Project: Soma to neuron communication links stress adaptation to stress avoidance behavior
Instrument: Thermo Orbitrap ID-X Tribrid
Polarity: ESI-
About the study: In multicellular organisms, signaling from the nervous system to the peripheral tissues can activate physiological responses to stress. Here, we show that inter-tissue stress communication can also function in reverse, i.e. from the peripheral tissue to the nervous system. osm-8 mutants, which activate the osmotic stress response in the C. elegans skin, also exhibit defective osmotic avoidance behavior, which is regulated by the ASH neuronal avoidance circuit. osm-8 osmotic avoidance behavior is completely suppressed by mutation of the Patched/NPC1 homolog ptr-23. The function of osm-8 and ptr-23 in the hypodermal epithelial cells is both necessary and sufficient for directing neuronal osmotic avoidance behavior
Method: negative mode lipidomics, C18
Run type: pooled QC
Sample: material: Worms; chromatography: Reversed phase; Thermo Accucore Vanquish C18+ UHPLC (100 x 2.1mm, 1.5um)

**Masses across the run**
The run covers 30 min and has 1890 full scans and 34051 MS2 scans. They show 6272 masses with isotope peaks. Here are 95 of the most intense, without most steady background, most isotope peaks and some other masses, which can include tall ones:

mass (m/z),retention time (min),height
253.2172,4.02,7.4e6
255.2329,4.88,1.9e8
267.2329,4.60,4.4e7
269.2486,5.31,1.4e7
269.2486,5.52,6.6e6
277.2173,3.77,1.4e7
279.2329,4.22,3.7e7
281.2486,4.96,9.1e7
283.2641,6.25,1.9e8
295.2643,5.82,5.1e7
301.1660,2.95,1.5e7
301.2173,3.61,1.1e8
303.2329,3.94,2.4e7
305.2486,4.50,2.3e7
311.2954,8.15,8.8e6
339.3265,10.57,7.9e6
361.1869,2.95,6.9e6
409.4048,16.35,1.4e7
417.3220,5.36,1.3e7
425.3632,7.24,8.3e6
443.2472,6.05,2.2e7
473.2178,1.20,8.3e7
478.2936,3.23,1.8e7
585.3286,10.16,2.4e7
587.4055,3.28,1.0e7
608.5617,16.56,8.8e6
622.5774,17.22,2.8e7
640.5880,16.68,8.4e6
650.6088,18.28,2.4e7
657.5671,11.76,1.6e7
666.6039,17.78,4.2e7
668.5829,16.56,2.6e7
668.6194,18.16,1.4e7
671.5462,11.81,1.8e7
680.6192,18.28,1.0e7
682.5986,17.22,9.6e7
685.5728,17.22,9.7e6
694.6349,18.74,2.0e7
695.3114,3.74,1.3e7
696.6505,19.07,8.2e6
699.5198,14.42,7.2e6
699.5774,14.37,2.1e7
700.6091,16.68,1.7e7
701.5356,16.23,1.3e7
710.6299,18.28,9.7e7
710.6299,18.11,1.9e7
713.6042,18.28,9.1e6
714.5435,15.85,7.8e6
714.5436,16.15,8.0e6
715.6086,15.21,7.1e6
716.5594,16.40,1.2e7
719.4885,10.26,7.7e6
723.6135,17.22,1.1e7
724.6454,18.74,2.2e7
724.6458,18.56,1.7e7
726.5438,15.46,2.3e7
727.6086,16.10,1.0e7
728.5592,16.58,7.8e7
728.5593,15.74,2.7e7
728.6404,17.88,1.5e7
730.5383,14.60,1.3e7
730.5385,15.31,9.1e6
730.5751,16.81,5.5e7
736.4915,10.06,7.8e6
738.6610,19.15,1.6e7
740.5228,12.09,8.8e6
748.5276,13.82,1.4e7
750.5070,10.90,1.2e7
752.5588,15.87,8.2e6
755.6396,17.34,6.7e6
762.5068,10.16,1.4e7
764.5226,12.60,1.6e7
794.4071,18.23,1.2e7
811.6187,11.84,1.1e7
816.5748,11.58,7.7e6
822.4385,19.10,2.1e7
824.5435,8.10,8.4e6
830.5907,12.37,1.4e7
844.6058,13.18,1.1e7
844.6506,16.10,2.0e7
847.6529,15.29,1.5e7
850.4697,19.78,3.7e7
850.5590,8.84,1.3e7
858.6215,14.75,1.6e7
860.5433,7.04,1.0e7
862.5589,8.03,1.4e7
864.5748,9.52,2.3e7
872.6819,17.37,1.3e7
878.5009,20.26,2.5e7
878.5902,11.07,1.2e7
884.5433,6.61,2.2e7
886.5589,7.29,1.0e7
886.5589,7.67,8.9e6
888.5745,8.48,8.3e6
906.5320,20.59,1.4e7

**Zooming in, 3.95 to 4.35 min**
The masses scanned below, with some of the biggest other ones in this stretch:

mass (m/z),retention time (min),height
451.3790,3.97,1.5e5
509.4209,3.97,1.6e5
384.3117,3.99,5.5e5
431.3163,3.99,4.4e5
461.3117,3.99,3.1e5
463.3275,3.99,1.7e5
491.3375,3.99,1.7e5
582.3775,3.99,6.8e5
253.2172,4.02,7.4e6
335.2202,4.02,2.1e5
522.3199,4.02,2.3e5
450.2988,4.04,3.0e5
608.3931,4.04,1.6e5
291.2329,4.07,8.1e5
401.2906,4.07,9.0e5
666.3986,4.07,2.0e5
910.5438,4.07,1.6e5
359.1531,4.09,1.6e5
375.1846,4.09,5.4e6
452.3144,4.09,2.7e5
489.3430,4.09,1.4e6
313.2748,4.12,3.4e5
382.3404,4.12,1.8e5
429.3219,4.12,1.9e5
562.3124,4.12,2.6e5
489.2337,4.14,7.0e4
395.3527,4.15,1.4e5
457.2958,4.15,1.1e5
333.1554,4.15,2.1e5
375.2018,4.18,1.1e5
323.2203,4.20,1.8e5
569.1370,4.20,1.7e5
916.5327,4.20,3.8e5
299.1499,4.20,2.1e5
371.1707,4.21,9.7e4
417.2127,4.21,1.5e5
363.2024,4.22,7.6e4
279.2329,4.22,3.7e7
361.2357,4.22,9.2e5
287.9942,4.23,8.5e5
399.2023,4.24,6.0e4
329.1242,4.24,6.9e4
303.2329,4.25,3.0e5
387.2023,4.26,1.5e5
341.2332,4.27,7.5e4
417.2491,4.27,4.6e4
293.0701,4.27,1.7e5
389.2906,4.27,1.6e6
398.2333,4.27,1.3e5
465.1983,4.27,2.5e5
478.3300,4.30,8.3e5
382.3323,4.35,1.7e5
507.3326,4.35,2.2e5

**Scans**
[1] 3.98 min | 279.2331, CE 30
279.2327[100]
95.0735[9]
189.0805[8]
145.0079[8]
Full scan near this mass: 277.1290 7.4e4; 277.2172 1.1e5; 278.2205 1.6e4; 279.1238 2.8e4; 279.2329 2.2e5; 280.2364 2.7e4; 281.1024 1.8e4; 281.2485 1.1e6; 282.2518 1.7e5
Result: Tentative composition C18H31O2-. A better scan would help confirm this.

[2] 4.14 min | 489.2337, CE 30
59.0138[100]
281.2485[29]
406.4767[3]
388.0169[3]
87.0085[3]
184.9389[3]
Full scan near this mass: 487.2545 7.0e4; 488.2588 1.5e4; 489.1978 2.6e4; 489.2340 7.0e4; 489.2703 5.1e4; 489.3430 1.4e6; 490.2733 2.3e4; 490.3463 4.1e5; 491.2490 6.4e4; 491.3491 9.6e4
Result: Tentative composition C23H37O11-. A better scan would help confirm this. The spectrum may be mixed.
Assigned peaks:
- 59.0138: C2H3O2-
- 281.2485: C18H33O2-

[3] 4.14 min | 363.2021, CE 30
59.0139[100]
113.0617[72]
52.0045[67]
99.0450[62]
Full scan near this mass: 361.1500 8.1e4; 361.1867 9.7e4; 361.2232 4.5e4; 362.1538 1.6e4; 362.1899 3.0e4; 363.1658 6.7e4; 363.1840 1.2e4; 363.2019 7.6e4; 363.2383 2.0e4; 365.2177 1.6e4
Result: Tentative composition C17H31O8-. The spectrum may be mixed.
Assigned peaks:
- 59.0139: C2H3O2-
- 99.0450: C5H7O2-
- 113.0617: C6H9O2-

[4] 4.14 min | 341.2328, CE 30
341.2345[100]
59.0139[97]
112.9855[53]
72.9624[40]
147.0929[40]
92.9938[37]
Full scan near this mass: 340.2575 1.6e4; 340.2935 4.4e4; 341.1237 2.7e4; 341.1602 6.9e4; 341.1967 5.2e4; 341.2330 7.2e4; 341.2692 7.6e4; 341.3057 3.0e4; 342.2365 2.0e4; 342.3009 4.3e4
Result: Tentative composition C19H33O5-. The spectrum may be mixed.

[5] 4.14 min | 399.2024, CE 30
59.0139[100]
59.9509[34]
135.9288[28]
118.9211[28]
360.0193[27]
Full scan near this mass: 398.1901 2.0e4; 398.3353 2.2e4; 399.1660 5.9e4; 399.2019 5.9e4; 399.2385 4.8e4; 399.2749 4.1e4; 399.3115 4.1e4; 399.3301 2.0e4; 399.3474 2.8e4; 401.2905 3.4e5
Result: The ion is C20H31O8-. A better scan would help confirm this. Much of the strong signal is not assigned to this ion. The spectrum may be mixed.

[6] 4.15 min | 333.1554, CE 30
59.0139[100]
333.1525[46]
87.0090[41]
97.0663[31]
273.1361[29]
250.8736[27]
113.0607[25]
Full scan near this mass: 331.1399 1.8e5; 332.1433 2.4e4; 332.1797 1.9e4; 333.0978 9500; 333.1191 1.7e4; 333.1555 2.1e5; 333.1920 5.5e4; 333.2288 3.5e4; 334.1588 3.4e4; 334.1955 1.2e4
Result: Tentative composition C15H25O8-.
Assigned peaks:
- 59.0139: C2H3O2-
- 87.0090: C3H3O3-
- 97.0663: C6H9O-
- 113.0607: C6H9O2-
- 333.1525: precursor

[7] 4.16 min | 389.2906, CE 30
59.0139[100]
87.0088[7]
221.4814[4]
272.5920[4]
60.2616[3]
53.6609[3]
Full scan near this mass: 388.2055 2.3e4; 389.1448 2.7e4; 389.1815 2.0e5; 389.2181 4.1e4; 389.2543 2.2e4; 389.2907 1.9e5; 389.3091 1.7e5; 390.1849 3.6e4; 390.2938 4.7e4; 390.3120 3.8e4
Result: The ion is C21H41O6-. A better scan would help confirm this. The spectrum may be mixed.
Assigned peaks:
- 59.0139: C2H3O2-
- 87.0088: C3H3O3-

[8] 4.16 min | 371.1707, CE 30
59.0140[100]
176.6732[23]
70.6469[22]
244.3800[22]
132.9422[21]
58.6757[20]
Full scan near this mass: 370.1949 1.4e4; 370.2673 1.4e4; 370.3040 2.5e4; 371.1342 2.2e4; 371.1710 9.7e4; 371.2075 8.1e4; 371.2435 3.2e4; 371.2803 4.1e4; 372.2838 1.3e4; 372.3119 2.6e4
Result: The ion is C18H27O8-. A better scan would help confirm this. Much of the strong signal is not assigned to this ion. The spectrum may be mixed.

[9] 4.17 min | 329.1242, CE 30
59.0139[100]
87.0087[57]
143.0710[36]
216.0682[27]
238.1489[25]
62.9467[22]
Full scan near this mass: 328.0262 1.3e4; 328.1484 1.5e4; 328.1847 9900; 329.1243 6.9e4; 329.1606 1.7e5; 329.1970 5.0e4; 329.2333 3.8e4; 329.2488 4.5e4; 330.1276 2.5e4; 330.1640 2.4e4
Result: The ion is C15H21O8-. A better scan would help confirm this. The spectrum may be mixed.
Assigned peaks:
- 59.0139: C2H3O2-
- 87.0087: C3H3O3-
- 143.0710: C7H11O3-

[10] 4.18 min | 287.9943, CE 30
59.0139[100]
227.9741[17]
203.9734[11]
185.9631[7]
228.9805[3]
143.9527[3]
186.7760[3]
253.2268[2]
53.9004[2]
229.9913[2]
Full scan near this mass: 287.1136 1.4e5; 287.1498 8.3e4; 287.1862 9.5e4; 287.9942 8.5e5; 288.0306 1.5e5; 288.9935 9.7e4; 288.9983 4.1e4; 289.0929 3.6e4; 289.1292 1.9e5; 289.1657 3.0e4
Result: Precursor loses C2H4O2 to 227.9741. Formula candidates: C8H8N3O5P2- 0.52; C6H11NO8PS- 0.33. If right, neutral C8H9N3O5P2, [M-H]-. If C8H8N3O5P2-: fragments: 227.9741 C6H4N3O3P2-, 203.9734 C4H4N3O3P2-, 59.0139 C2H3O2-. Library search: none.

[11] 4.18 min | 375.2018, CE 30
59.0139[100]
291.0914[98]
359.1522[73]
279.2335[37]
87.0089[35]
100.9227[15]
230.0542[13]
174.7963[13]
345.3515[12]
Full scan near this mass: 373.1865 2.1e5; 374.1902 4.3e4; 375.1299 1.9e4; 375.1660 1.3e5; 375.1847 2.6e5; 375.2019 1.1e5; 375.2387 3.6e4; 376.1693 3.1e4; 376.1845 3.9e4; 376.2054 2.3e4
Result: Tentative composition C18H31O8-. A better scan would help confirm this. Much of the strong signal is not assigned to this ion. The spectrum may be mixed.

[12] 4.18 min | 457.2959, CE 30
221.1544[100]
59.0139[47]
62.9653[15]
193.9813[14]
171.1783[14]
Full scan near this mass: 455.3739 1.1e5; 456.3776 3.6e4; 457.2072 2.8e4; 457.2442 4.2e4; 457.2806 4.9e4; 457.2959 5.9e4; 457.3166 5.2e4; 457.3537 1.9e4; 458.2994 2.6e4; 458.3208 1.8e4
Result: Formula candidates: C28H41O5- 0.54. If right, neutral C28H42O5, [M-H]-. If C28H41O5-: fragments: 221.1544 C14H21O2-, 59.0139 C2H3O2-. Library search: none. The spectrum may be mixed.

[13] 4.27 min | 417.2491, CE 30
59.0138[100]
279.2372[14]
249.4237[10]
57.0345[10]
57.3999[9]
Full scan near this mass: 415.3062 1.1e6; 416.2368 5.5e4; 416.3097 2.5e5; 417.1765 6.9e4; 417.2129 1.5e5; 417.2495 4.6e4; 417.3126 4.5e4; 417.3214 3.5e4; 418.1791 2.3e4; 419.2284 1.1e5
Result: Tentative composition C21H37O8-. The spectrum may be mixed.
Assigned peaks:
- 57.0345: C3H5O-
- 59.0138: C2H3O2-

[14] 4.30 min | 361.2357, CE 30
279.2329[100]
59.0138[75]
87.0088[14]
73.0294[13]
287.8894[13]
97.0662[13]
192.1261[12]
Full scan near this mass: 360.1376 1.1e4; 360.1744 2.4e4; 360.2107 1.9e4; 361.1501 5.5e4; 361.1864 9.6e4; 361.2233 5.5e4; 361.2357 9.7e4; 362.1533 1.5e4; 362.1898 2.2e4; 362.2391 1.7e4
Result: No formula scored well. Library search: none. The spectrum may be mixed.

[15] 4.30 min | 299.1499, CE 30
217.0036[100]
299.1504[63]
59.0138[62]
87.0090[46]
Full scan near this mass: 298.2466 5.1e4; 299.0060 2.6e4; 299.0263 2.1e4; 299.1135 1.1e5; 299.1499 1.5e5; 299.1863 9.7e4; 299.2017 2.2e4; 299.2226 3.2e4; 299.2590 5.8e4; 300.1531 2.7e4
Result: Tentative composition C15H23O6-. A better scan would help confirm this. The spectrum may be mixed.
Assigned peaks:
- 59.0138: C2H3O2-
- 87.0090: C3H3O3-
- 299.1504: precursor

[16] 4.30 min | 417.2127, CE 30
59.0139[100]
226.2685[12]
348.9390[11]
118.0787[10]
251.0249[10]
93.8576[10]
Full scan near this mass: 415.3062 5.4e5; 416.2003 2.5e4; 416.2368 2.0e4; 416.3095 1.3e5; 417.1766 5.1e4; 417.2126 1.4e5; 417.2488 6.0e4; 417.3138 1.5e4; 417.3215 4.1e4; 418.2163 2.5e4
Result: The ion is C20H33O9-. A better scan would help confirm this. The spectrum may be mixed.
Assigned peaks:
- 59.0139: C2H3O2-
- 118.0787: C9H10-•

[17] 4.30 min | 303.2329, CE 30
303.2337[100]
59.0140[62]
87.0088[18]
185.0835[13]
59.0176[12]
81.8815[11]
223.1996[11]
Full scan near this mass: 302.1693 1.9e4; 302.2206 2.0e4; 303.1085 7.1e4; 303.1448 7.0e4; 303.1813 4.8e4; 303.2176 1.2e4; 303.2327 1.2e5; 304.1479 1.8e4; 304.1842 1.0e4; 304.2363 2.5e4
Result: The ion is C20H31O2-. A better scan would help confirm this. The spectrum may be mixed.

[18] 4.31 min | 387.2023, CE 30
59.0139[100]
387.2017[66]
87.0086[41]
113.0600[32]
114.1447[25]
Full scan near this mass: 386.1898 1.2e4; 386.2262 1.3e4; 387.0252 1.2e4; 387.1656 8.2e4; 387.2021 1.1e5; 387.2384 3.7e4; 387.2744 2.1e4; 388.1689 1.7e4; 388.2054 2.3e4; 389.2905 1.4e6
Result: Tentative composition C19H31O8-. The spectrum may be mixed.
Assigned peaks:
- 59.0139: C2H3O2-
- 87.0086: C3H3O3-
- 113.0600: C6H9O2-
- 387.2017: precursor

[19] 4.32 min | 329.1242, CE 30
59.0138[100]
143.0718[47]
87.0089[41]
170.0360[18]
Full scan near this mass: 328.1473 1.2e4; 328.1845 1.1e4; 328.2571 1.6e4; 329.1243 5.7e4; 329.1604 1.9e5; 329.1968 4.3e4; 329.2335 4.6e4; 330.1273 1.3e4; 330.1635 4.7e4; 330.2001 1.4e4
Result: Tentative composition C15H21O8-. A better scan would help confirm this. The spectrum may be mixed.
Assigned peaks:
- 59.0138: C2H3O2-
- 87.0089: C3H3O3-
- 143.0718: C7H11O3-

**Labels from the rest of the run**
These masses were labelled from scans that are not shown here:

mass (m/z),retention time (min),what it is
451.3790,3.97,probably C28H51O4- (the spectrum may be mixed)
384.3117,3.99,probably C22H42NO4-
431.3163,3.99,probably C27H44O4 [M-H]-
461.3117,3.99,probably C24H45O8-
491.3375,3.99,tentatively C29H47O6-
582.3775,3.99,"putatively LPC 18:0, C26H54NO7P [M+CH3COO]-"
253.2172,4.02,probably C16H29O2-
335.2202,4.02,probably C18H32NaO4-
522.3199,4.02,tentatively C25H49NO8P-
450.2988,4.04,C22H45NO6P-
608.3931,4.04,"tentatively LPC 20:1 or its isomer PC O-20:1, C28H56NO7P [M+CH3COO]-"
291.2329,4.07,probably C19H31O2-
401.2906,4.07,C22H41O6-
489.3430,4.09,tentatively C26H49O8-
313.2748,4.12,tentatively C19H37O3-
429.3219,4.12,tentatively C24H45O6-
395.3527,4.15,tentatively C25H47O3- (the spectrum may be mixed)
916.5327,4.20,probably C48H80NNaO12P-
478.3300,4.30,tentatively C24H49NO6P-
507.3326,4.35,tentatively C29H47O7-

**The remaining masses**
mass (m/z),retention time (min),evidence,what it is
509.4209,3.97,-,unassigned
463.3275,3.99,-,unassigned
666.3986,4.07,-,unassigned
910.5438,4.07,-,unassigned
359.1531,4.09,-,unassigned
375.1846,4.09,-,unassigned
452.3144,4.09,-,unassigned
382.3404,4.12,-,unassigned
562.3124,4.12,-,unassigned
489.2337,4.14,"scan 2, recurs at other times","tentatively C23H37O11- (the spectrum may be mixed) (perhaps background, or a peak's tail)"
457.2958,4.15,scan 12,unassigned
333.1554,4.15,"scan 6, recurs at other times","tentatively C15H25O8- (perhaps background, or a peak's tail)"
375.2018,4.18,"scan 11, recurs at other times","tentatively C18H31O8- (the spectrum may be mixed) (perhaps background, or a peak's tail)"
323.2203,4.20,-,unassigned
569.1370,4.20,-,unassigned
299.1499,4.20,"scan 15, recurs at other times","tentatively C15H23O6- (the spectrum may be mixed) (perhaps background, or a peak's tail)"
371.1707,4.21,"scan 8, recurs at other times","probably C18H27O8- (the spectrum may be mixed) (perhaps background, or a peak's tail)"
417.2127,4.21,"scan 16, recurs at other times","probably C20H33O9- (the spectrum may be mixed) (perhaps background, or a peak's tail)"
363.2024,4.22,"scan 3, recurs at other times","tentatively C17H31O8- (the spectrum may be mixed) (perhaps background, or a peak's tail)"
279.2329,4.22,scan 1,tentatively C18H31O2-
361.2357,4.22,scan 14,unassigned
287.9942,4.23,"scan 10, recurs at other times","unassigned (perhaps background, or a peak's tail)"
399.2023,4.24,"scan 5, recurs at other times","probably C20H31O8- (the spectrum may be mixed) (perhaps background, or a peak's tail)"
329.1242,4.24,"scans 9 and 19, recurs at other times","probably C15H21O8- (the spectrum may be mixed) (perhaps background, or a peak's tail)"
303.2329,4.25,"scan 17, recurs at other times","probably C20H31O2- (the spectrum may be mixed) (perhaps background, or a peak's tail)"
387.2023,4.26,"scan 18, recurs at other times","tentatively C19H31O8- (the spectrum may be mixed) (perhaps background, or a peak's tail)"
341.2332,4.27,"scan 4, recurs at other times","tentatively C19H33O5- (the spectrum may be mixed) (perhaps background, or a peak's tail)"
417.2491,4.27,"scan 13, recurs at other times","tentatively C21H37O8- (the spectrum may be mixed) (perhaps background, or a peak's tail)"
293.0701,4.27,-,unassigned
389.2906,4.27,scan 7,probably C21H41O6- (the spectrum may be mixed)
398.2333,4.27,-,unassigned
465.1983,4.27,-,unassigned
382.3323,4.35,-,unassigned